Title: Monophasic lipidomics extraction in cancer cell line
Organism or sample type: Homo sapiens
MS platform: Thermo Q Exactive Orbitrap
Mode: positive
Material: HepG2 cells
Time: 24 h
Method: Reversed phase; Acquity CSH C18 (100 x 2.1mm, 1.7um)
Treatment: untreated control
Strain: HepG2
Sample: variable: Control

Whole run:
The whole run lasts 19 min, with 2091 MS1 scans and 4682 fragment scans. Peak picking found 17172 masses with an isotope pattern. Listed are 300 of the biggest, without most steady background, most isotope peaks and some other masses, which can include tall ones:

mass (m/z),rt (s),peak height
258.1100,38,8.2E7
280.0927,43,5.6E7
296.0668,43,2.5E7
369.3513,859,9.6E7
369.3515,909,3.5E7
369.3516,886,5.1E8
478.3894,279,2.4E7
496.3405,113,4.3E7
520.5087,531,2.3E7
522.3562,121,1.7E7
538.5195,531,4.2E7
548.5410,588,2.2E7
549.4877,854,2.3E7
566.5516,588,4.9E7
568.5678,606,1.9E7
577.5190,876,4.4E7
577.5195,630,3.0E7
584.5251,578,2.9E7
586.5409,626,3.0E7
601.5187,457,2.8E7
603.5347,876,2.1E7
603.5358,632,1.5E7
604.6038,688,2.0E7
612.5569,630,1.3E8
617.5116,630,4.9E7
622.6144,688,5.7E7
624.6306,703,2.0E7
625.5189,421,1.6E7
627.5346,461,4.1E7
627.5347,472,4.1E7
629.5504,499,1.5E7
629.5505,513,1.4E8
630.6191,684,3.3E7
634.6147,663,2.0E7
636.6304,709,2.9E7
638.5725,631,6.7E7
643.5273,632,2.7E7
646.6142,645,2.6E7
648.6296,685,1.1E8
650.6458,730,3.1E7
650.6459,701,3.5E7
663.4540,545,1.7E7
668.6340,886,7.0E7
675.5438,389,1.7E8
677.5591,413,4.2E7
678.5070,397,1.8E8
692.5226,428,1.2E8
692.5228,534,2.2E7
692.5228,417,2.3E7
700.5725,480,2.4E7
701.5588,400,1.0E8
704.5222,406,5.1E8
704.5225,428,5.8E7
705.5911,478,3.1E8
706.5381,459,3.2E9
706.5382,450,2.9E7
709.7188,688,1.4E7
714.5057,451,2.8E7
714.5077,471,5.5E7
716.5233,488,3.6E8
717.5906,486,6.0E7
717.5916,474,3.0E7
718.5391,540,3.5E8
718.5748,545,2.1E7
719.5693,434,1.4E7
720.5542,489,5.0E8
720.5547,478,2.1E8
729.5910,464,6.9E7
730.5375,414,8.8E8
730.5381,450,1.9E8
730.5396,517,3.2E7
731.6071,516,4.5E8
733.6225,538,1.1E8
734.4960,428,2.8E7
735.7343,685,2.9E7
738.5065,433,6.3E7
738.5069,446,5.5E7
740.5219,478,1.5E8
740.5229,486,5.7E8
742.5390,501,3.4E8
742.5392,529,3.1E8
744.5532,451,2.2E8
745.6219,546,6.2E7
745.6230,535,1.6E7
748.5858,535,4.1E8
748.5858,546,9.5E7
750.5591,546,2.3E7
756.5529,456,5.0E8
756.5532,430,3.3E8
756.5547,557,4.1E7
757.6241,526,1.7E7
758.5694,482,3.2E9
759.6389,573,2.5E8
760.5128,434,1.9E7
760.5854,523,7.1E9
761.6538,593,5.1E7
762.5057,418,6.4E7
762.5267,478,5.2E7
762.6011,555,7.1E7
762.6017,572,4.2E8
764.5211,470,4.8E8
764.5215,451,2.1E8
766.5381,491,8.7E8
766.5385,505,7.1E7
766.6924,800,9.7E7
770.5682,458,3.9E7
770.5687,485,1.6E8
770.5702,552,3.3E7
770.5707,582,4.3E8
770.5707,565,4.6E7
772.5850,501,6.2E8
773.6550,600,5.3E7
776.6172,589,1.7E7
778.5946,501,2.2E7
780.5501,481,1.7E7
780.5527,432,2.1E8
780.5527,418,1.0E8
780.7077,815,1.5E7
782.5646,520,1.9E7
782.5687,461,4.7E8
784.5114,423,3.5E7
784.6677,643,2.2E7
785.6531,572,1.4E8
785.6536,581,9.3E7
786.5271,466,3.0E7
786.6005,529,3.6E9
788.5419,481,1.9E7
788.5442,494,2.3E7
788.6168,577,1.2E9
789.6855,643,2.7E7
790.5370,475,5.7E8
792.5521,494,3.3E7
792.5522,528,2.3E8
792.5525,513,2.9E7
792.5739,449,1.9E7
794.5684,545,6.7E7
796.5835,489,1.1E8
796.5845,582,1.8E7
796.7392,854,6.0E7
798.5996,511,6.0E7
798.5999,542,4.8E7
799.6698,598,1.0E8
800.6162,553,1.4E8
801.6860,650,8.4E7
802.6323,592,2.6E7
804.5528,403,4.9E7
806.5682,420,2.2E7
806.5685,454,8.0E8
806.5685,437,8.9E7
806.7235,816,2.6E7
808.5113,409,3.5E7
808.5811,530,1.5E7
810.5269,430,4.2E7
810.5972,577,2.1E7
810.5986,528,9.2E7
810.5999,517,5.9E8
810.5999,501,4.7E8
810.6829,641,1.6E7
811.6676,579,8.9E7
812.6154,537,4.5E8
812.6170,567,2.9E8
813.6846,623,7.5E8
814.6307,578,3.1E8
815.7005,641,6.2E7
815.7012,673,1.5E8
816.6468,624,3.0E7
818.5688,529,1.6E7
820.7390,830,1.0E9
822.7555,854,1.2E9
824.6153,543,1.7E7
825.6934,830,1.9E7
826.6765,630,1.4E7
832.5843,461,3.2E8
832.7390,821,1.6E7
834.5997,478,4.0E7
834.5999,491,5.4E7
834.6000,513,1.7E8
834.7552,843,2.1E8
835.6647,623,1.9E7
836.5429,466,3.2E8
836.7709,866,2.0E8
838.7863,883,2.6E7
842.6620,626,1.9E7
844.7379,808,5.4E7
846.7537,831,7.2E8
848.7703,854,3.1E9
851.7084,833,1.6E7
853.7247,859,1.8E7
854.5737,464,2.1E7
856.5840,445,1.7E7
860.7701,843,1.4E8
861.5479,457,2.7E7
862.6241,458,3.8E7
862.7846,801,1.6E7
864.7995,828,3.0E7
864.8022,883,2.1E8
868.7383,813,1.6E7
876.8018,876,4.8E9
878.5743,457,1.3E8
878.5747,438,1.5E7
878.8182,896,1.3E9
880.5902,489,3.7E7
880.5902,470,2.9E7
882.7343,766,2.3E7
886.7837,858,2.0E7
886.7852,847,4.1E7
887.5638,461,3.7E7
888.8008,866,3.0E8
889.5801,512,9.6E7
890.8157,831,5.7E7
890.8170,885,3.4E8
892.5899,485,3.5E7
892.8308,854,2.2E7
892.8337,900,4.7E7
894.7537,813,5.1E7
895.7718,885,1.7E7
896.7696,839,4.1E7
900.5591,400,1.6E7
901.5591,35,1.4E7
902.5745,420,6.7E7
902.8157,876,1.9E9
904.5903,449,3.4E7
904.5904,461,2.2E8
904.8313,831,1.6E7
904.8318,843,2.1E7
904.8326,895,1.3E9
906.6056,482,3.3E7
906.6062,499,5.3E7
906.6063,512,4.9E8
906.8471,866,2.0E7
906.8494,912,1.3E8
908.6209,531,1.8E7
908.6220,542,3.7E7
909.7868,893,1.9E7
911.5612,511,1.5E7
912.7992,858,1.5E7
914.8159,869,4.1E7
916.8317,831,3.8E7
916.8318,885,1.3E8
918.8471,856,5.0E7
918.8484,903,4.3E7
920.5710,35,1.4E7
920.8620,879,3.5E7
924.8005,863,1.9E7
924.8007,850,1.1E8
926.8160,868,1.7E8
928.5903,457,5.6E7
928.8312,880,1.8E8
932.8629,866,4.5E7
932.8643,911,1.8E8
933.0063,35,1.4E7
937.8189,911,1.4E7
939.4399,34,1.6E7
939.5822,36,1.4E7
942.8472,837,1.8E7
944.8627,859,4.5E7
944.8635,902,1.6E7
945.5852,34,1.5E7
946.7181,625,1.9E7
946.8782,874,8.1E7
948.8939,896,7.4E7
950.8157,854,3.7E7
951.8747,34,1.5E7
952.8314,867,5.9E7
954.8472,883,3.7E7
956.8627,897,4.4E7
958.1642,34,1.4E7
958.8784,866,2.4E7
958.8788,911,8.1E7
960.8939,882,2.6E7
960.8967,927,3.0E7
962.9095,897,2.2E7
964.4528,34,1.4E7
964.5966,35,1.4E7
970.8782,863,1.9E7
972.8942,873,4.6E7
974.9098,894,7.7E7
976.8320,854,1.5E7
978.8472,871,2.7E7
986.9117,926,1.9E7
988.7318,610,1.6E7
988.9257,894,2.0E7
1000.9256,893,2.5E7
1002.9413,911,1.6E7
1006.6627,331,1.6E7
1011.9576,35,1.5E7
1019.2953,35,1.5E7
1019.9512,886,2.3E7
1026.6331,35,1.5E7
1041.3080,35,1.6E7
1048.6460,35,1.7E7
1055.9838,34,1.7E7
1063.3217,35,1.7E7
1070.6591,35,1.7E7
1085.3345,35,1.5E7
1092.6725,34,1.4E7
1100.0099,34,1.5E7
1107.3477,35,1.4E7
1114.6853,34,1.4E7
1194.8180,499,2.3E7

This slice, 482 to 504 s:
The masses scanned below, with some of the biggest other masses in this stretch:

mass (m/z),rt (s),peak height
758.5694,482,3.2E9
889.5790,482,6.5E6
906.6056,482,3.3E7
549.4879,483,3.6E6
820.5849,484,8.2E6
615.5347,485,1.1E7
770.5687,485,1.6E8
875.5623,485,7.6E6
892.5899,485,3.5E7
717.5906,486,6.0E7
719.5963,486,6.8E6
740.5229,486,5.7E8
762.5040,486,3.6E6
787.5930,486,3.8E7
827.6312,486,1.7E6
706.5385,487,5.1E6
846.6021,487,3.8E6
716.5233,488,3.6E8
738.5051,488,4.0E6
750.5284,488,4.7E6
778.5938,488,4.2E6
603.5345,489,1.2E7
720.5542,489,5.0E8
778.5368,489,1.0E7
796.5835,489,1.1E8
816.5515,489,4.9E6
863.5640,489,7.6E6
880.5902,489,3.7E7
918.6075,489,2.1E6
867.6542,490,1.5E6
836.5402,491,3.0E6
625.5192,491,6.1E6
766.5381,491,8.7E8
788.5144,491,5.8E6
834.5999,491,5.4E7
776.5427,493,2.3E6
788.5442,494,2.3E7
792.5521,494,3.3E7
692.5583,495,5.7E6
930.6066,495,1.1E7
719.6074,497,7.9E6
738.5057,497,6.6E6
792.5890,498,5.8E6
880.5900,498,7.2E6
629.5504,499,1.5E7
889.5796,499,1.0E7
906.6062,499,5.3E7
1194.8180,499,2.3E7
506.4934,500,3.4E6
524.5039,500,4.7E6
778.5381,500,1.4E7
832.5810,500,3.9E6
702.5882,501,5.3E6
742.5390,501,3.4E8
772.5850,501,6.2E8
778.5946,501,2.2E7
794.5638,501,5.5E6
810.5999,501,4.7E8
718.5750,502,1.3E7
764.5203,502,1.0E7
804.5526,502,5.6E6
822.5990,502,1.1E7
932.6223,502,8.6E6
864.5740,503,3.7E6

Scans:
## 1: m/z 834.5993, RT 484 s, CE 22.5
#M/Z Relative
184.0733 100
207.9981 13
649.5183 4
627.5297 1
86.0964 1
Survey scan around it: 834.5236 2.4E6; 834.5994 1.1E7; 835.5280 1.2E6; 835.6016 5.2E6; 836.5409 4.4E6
Level 3: PC 40:6 | C48H84NO8P | [M+H]+.
Peak formulas, by exact mass: 184.0733 C5H15NO4P+

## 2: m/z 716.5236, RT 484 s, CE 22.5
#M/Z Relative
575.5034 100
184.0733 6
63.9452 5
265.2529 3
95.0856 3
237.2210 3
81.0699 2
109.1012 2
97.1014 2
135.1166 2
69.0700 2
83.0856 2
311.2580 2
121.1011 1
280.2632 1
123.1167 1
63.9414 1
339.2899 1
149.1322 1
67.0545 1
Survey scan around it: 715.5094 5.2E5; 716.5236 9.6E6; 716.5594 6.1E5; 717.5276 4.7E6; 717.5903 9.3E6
Ion formula C39H75NO8P+; adduct and structure open. Confidence 1.00.
Peak formulas, by exact mass: 184.0733 C5H15NO4P+ | 575.5034 C37H67O4+ (loss of C2H8NO4P)

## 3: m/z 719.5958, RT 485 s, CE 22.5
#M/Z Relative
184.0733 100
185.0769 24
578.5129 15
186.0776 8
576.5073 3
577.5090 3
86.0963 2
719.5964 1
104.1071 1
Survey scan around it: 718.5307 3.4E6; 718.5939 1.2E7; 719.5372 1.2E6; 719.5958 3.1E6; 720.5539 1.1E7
Probably SM 35:1;O2, C40H81N2O6P, as [M+H]+. What was isolated is the M+2 isotope of that ion. Confidence 0.78.

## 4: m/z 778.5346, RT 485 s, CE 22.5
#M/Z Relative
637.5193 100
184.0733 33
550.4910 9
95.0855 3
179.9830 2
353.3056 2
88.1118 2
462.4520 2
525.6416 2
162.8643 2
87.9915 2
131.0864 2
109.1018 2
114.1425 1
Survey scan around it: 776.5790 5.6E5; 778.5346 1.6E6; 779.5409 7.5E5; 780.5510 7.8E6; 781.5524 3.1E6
Ion formula C44H77NO8P+; adduct and structure open. Confidence 1.00. Likely class: Glycerophospholipids.
Peak formulas, by exact mass: 184.0733 C5H15NO4P+ | 637.5193 C42H69O4+ (loss of C2H8NO4P)

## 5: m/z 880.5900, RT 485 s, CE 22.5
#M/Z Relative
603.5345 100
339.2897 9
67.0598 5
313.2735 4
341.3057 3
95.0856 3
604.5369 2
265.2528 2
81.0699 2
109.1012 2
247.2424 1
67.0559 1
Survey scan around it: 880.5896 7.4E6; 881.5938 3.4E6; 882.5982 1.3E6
Lipid: PI 36:2 (C45H83O13P, [M+NH4]+).
Peak formulas, by exact mass: 313.2735 C19H37O3+ | 339.2897 C21H39O3+ | 603.5345 C39H71O4+

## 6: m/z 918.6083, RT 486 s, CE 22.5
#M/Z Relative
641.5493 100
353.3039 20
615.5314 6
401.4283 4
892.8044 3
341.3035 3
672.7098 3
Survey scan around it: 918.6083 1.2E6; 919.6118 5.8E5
[M+NH4]+ of PI 39:4, C48H85O13P (rule-based lipid annotation). Only the total of carbons and double bonds is known.
Peak formulas, by exact mass: 353.3039 C22H41O3+ | 615.5314 C40H71O4+ | 641.5493 C42H73O4+

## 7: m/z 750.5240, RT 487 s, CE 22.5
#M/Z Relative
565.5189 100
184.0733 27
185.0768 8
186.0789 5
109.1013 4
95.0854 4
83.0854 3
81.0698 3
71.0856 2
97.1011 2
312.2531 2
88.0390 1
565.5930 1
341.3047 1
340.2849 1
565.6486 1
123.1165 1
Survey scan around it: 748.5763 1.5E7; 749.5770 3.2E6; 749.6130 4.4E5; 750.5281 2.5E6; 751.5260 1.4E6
PS 33:0, C39H76NO10P, [M+H]+; phosphatidylserine by its class-specific fragments.
Peak formulas, by exact mass: 565.5189 C36H69O4+ (loss of C3H8NO6P)

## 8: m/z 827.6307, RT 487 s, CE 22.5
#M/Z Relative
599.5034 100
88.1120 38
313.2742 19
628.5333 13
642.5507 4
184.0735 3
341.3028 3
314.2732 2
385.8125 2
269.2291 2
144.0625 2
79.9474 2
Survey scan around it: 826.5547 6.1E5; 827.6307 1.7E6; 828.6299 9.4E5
Ion formula probably C46H88N2O8P+. Another ion of the same compound would help confirm this. Confidence 0.72.
Peak formulas, by exact mass: 88.1120 C5H14N+ | 313.2742 C19H37O3+ | 599.5034 C39H67O4+

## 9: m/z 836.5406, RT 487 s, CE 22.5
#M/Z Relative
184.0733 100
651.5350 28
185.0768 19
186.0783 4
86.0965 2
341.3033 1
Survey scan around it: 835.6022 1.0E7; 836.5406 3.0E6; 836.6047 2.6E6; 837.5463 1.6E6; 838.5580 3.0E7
Ion C46H79NO10P+, likely [M+H]+ of C46H78NO10P; structure open. Confidence 0.97.
Peak formulas, by exact mass: 184.0733 C5H15NO4P+

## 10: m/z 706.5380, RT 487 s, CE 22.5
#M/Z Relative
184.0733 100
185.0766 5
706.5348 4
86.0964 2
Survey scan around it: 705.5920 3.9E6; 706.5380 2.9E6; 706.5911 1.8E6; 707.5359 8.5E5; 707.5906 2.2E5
Ion C38H77NO8P+, likely [M+H]+ of C38H76NO8P; structure open. Confidence 0.97.
Peak formulas, by exact mass: 184.0733 C5H15NO4P+ | 706.5348 C38H77NO8P+ precursor

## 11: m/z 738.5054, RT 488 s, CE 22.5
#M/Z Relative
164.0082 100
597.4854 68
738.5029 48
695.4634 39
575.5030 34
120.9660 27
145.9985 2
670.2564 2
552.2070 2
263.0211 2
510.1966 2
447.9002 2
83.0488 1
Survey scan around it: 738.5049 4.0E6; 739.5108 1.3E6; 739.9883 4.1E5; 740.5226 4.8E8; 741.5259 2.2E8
Ion C39H74NNaO8P+, likely [M+Na]+ of C39H74NO8P; structure open. Confidence 0.94.
Peak formulas, by exact mass: 164.0082 C2H8NNaO4P+ | 695.4634 C37H69NaO8P+ (loss of C2H5N) | 738.5029 C39H74NNaO8P+ precursor

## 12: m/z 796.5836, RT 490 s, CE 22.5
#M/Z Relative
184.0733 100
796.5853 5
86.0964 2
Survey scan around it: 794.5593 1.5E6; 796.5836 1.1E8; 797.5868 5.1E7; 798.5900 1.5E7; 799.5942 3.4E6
Ion formula probably C45H83NO8P+.
Peak formulas, by exact mass: 184.0733 C5H15NO4P+ | 796.5853 C45H83NO8P+ precursor

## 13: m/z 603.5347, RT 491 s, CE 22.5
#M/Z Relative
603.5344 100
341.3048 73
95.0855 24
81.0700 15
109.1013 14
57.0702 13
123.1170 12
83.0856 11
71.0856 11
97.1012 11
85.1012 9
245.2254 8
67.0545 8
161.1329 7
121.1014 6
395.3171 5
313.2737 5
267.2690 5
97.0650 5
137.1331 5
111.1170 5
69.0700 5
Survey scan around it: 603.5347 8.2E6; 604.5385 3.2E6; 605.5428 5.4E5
Appears at about the same time as scan 5, whose fragments include this mass, so it may be a piece formed before the scan. Without that clue: Ion formula C39H71O4+; adduct and structure open. Confidence 0.98.
Peak formulas, by exact mass: 57.0702 C4H9+ | 67.0545 C5H7+ | 69.0700 C5H9+ | 71.0856 C5H11+ | 81.0700 C6H9+ | 83.0856 C6H11+ | 85.1012 C6H13+ | 95.0855 C7H11+ | 97.0650 C6H9O+ | 97.1012 C7H13+ | 109.1013 C8H13+ | 111.1170 C8H15+ | 121.1014 C9H13+ | 123.1170 C9H15+ | 137.1331 C10H17+ | 161.1329 C12H17+ | 245.2254 C18H29+ | 267.2690 C18H35O+ | 313.2737 C19H37O3+ | 341.3048 C21H41O3+ | 395.3171 C24H43O4+ | 603.5344 C39H71O4+ precursor

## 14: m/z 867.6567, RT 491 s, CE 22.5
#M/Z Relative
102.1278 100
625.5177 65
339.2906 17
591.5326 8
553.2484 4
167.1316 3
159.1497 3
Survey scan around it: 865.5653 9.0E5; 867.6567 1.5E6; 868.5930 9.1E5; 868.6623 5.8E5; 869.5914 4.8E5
Ion formula probably C47H93N2NaO8P+. Another ion of the same compound would help confirm this. Confidence 0.58.
Peak formulas, by exact mass: 102.1278 C6H16N+

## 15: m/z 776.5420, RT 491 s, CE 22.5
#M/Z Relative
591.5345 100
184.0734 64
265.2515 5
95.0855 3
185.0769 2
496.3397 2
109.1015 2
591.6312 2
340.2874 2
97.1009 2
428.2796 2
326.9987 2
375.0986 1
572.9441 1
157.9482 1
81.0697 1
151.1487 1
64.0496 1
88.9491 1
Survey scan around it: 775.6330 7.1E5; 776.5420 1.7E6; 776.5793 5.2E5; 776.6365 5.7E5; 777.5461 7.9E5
[M+H]+ of PS 35:1, C41H78NO10P (rule-based lipid annotation). Only the total of carbons and double bonds is known.
Peak formulas, by exact mass: 265.2515 C18H33O+ | 591.5345 C38H71O4+ (loss of C3H8NO6P)

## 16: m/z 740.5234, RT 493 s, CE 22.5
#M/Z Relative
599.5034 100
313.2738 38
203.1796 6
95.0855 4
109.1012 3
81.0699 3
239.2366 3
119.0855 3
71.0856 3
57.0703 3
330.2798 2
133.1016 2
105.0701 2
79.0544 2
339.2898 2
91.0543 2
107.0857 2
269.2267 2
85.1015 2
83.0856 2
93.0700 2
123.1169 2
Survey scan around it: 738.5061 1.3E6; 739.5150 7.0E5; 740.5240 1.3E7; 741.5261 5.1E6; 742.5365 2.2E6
[M+H]+ of PE 36:4, C41H74NO8P (rule-based lipid annotation).
Peak formulas, by exact mass: 95.0855 C7H11+ | 203.1796 C15H23+ | 313.2738 C19H37O3+ | 599.5034 C39H67O4+ (loss of C2H8NO4P)

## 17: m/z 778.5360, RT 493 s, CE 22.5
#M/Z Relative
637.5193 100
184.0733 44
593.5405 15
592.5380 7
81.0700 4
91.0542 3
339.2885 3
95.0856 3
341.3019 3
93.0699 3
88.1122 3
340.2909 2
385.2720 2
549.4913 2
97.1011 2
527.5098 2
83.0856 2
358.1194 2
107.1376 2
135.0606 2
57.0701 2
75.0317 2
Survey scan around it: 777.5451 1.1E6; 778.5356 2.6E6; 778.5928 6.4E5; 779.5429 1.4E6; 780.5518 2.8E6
Ion formula C44H77NO8P+; adduct and structure open. Confidence 1.00.
Peak formulas, by exact mass: 184.0733 C5H15NO4P+ | 637.5193 C42H69O4+ (loss of C2H8NO4P)

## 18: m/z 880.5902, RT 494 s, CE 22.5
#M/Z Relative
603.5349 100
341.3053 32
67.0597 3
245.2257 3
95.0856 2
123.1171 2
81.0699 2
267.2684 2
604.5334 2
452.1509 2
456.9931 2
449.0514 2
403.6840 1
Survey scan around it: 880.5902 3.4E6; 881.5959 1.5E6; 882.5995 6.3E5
Fragments are those of a phosphatidylinositol. Mass fits PI 36:2, C45H83O13P, as [M+NH4]+.
Peak formulas, by exact mass: 341.3053 C21H41O3+ | 603.5349 C39H71O4+

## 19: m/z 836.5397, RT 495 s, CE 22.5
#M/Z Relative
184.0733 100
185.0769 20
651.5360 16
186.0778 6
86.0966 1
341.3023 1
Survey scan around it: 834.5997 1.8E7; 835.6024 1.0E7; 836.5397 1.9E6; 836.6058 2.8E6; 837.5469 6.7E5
Ion C46H79NO10P+, likely [M+H]+ of C46H78NO10P; structure open. Confidence 0.97.
Peak formulas, by exact mass: 184.0733 C5H15NO4P+

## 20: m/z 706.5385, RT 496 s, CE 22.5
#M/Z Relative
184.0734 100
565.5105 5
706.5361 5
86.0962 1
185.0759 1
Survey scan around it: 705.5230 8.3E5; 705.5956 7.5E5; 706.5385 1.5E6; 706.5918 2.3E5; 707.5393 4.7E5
Ion C38H77NO8P+, likely [M+H]+ of C38H76NO8P; structure open. Confidence 0.97.
Peak formulas, by exact mass: 184.0734 C5H15NO4P+ | 706.5361 C38H77NO8P+ precursor

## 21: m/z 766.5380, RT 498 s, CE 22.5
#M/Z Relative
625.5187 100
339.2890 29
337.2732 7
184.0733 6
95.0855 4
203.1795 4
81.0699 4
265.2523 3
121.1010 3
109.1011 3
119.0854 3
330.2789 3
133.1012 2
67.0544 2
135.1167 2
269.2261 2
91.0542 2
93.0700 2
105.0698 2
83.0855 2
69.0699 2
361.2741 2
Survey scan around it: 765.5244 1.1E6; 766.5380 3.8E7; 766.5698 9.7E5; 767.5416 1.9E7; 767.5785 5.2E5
Ion formula C43H77NO8P+; adduct and structure open. Confidence 1.00. Likely class: Glycerophospholipids.
Peak formulas, by exact mass: 95.0855 C7H11+ | 184.0733 C5H15NO4P+ | 203.1795 C15H23+ | 337.2732 C21H37O3+ | 339.2890 C21H39O3+ | 625.5187 C41H69O4+ (loss of C2H8NO4P)

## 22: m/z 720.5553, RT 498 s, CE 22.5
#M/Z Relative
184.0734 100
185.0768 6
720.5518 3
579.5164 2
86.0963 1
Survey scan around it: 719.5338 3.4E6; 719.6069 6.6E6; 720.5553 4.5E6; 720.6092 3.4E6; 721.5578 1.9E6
[M+H]+ of PC 31:0, C39H78NO8P. Confidence 0.99.
Peak formulas, by exact mass: 184.0734 C5H15NO4P+ | 720.5518 C39H79NO8P+ precursor

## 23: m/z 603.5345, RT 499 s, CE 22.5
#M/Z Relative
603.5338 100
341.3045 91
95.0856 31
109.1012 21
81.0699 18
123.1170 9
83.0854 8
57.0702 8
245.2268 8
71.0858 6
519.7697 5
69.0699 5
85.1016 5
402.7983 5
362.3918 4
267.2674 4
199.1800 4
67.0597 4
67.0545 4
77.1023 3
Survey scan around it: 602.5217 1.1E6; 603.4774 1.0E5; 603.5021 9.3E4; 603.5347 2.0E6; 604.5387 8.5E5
This mass peaks at the same time as that of scan 5, which has this ion among its fragments, so it may be a piece broken off in the ion source. From this scan alone: Ion formula C39H71O4+; adduct and structure open. Confidence 0.98. Likely class: Glycerolipids.
Peak formulas, by exact mass: 57.0702 C4H9+ | 67.0545 C5H7+ | 69.0699 C5H9+ | 71.0858 C5H11+ | 81.0699 C6H9+ | 83.0854 C6H11+ | 85.1016 C6H13+ | 95.0856 C7H11+ | 109.1012 C8H13+ | 123.1170 C9H15+ | 245.2268 C18H29+ | 267.2674 C18H35O+ | 341.3045 C21H41O3+ | 603.5338 C39H71O4+ precursor

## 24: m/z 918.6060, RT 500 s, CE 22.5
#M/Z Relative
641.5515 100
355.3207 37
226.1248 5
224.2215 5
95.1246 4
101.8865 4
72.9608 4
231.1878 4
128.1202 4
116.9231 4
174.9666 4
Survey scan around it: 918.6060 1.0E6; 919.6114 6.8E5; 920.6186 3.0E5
[M+NH4]+ of PI 39:4, C48H85O13P (rule-based lipid annotation).
Peak formulas, by exact mass: 355.3207 C22H43O3+ | 641.5515 C42H73O4+

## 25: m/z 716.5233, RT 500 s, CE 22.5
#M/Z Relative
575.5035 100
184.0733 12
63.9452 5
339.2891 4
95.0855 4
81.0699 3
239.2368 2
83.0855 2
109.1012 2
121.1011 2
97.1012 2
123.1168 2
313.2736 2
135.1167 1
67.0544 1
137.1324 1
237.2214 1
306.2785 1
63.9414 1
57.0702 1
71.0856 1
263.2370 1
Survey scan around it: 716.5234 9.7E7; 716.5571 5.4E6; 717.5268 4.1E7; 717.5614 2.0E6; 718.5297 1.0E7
This mass peaks at the same time as that of scan 11, and together they fit one molecule, C39H74NO8P, as [M+Na]+ there and [M+H]+ here. That would make the ion C39H75NO8P+.
Peak formulas, by exact mass: 184.0733 C5H15NO4P+ | 339.2891 C21H39O3+ | 575.5035 C37H67O4+ (loss of C2H8NO4P)

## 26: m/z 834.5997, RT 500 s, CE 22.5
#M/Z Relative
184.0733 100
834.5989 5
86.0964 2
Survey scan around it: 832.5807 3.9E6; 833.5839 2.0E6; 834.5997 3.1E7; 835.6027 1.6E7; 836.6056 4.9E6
Ion C48H85NO8P+, likely [M+H]+ of C48H84NO8P; structure open. Confidence 1.00. Likely class: Glycerophospholipids.
Peak formulas, by exact mass: 184.0733 C5H15NO4P+ | 834.5989 C48H85NO8P+ precursor

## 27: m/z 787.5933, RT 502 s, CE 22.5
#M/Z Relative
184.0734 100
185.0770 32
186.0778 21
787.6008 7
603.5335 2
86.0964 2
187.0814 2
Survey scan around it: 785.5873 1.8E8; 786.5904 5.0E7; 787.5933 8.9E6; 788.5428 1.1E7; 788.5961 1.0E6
Ion formula C41H85N2NaO8P+; adduct and structure open. Another ion of the same compound would help confirm this. Confidence 0.93.

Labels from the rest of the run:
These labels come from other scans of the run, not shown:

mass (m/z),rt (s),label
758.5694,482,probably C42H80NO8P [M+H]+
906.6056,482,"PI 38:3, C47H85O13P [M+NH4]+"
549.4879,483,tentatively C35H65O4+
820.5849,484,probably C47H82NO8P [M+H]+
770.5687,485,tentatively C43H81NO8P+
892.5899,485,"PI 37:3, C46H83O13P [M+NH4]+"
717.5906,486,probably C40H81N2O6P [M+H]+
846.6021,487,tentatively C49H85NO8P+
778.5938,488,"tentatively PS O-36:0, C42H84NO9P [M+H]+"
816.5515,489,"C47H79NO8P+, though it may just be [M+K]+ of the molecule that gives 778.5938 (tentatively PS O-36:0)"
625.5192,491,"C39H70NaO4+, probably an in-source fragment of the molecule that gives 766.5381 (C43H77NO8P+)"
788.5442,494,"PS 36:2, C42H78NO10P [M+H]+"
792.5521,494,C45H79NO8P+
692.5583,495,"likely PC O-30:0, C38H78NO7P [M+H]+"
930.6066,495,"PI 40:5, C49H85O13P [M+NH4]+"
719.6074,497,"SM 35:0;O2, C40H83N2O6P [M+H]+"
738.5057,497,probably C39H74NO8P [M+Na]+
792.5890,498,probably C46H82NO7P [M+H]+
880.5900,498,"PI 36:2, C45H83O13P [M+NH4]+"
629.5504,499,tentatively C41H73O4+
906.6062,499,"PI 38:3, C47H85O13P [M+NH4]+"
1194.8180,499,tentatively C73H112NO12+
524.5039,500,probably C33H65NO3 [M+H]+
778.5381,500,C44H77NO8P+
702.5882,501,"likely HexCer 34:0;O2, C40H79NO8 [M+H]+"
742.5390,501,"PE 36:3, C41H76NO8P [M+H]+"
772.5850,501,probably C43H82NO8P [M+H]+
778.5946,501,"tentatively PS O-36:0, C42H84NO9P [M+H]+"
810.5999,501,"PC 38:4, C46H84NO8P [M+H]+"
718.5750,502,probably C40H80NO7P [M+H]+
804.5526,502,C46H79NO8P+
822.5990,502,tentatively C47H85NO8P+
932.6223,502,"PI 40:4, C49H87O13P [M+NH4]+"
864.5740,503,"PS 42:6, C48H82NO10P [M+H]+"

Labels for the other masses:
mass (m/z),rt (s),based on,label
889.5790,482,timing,probably [M+H]+ of the molecule that gives 906.6056 (PI 38:3)
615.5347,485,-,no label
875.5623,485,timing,probably [M+H]+ of the molecule that gives 892.5899 (PI 37:3)
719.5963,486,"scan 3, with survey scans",probably an isotope peak of 717.5906
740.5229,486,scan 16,"PE 36:4, C41H74NO8P [M+H]+"
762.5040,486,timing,probably [M+Na]+ of the molecule that gives 740.5229 (PE 36:4)
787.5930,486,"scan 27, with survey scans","probably an isotope peak of 784.5842, and not the ion that its scan alone suggests"
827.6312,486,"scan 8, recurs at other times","tentatively C46H88N2O8P+ (perhaps background, or a peak's tail)"
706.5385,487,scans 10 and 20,probably C38H76NO8P [M+H]+
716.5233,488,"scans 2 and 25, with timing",probably [M+H]+ of the molecule that gives 738.5051 (C39H74NO8P)
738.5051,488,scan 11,probably C39H74NO8P [M+Na]+
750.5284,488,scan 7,"PS 33:0, C39H76NO10P [M+H]+"
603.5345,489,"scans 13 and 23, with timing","C39H71O4+, probably an in-source fragment of the molecule that gives 880.5902 (PI 36:2)"
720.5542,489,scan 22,"PC 31:0, C39H78NO8P [M+H]+"
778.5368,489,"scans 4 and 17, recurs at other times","C44H77NO8P+ (perhaps background, or a peak's tail)"
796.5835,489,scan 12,tentatively C45H83NO8P+
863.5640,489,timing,probably [M+H]+ of the molecule that gives 880.5902 (PI 36:2)
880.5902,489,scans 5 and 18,"PI 36:2, C45H83O13P [M+NH4]+"
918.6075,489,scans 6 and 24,"PI 39:4, C48H85O13P [M+NH4]+"
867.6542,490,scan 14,tentatively C47H93N2NaO8P+
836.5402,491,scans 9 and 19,probably C46H78NO10P [M+H]+
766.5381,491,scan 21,C43H77NO8P+
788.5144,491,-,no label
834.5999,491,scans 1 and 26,"PC 40:6, C48H84NO8P [M+H]+"
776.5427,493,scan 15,"PS 35:1, C41H78NO10P [M+H]+"
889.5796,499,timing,probably [M+H]+ of the molecule that gives 906.6062 (PI 38:3)
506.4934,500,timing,probably [M+H-H2O]+ of the molecule that gives 524.5039 (C33H65NO3)
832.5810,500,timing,probably [M+Na]+ of the molecule that gives 810.5999 (PC 38:4)
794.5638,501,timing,probably [M+Na]+ of the molecule that gives 772.5850 (C43H82NO8P)
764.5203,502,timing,probably [M+Na]+ of the molecule that gives 742.5390 (PE 36:3)

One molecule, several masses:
- At 482 s, 2 masses probably come from one molecule, PI 38:3 (C47H85O13P): 906.6056 [M+NH4]+ and 889.5790 [M+H]+.
- At 485 s, 2 masses probably come from one molecule, PI 37:3 (C46H83O13P): 892.5899 [M+NH4]+ and 875.5623 [M+H]+.
- At 486 s, 2 masses probably come from one molecule, PE 36:4 (C41H74NO8P): 740.5229 [M+H]+ and 762.5040 [M+Na]+.
- At 488 s, 2 masses probably come from one molecule, C39H74NO8P: 738.5051 [M+Na]+ and 716.5233 [M+H]+.
- At 489 s, 3 masses probably come from one molecule, PI 36:2 (C45H83O13P): 880.5902 [M+NH4]+, 863.5640 [M+H]+ and 603.5345 fragment.
- At 499 s, 2 masses probably come from one molecule, PI 38:3 (C47H85O13P): 906.6062 [M+NH4]+ and 889.5796 [M+H]+.
- At 500 s, 2 masses probably come from one molecule, C33H65NO3: 524.5039 [M+H]+ and 506.4934 [M+H-H2O]+.
- At 501 s, 2 masses probably come from one molecule, PC 38:4 (C46H84NO8P): 810.5999 [M+H]+ and 832.5810 [M+Na]+.
- At 501 s, 2 masses probably come from one molecule, PE 36:3 (C41H76NO8P): 742.5390 [M+H]+ and 764.5203 [M+Na]+.
- At 501 s, 2 masses probably come from one molecule, C43H82NO8P: 772.5850 [M+H]+ and 794.5638 [M+Na]+.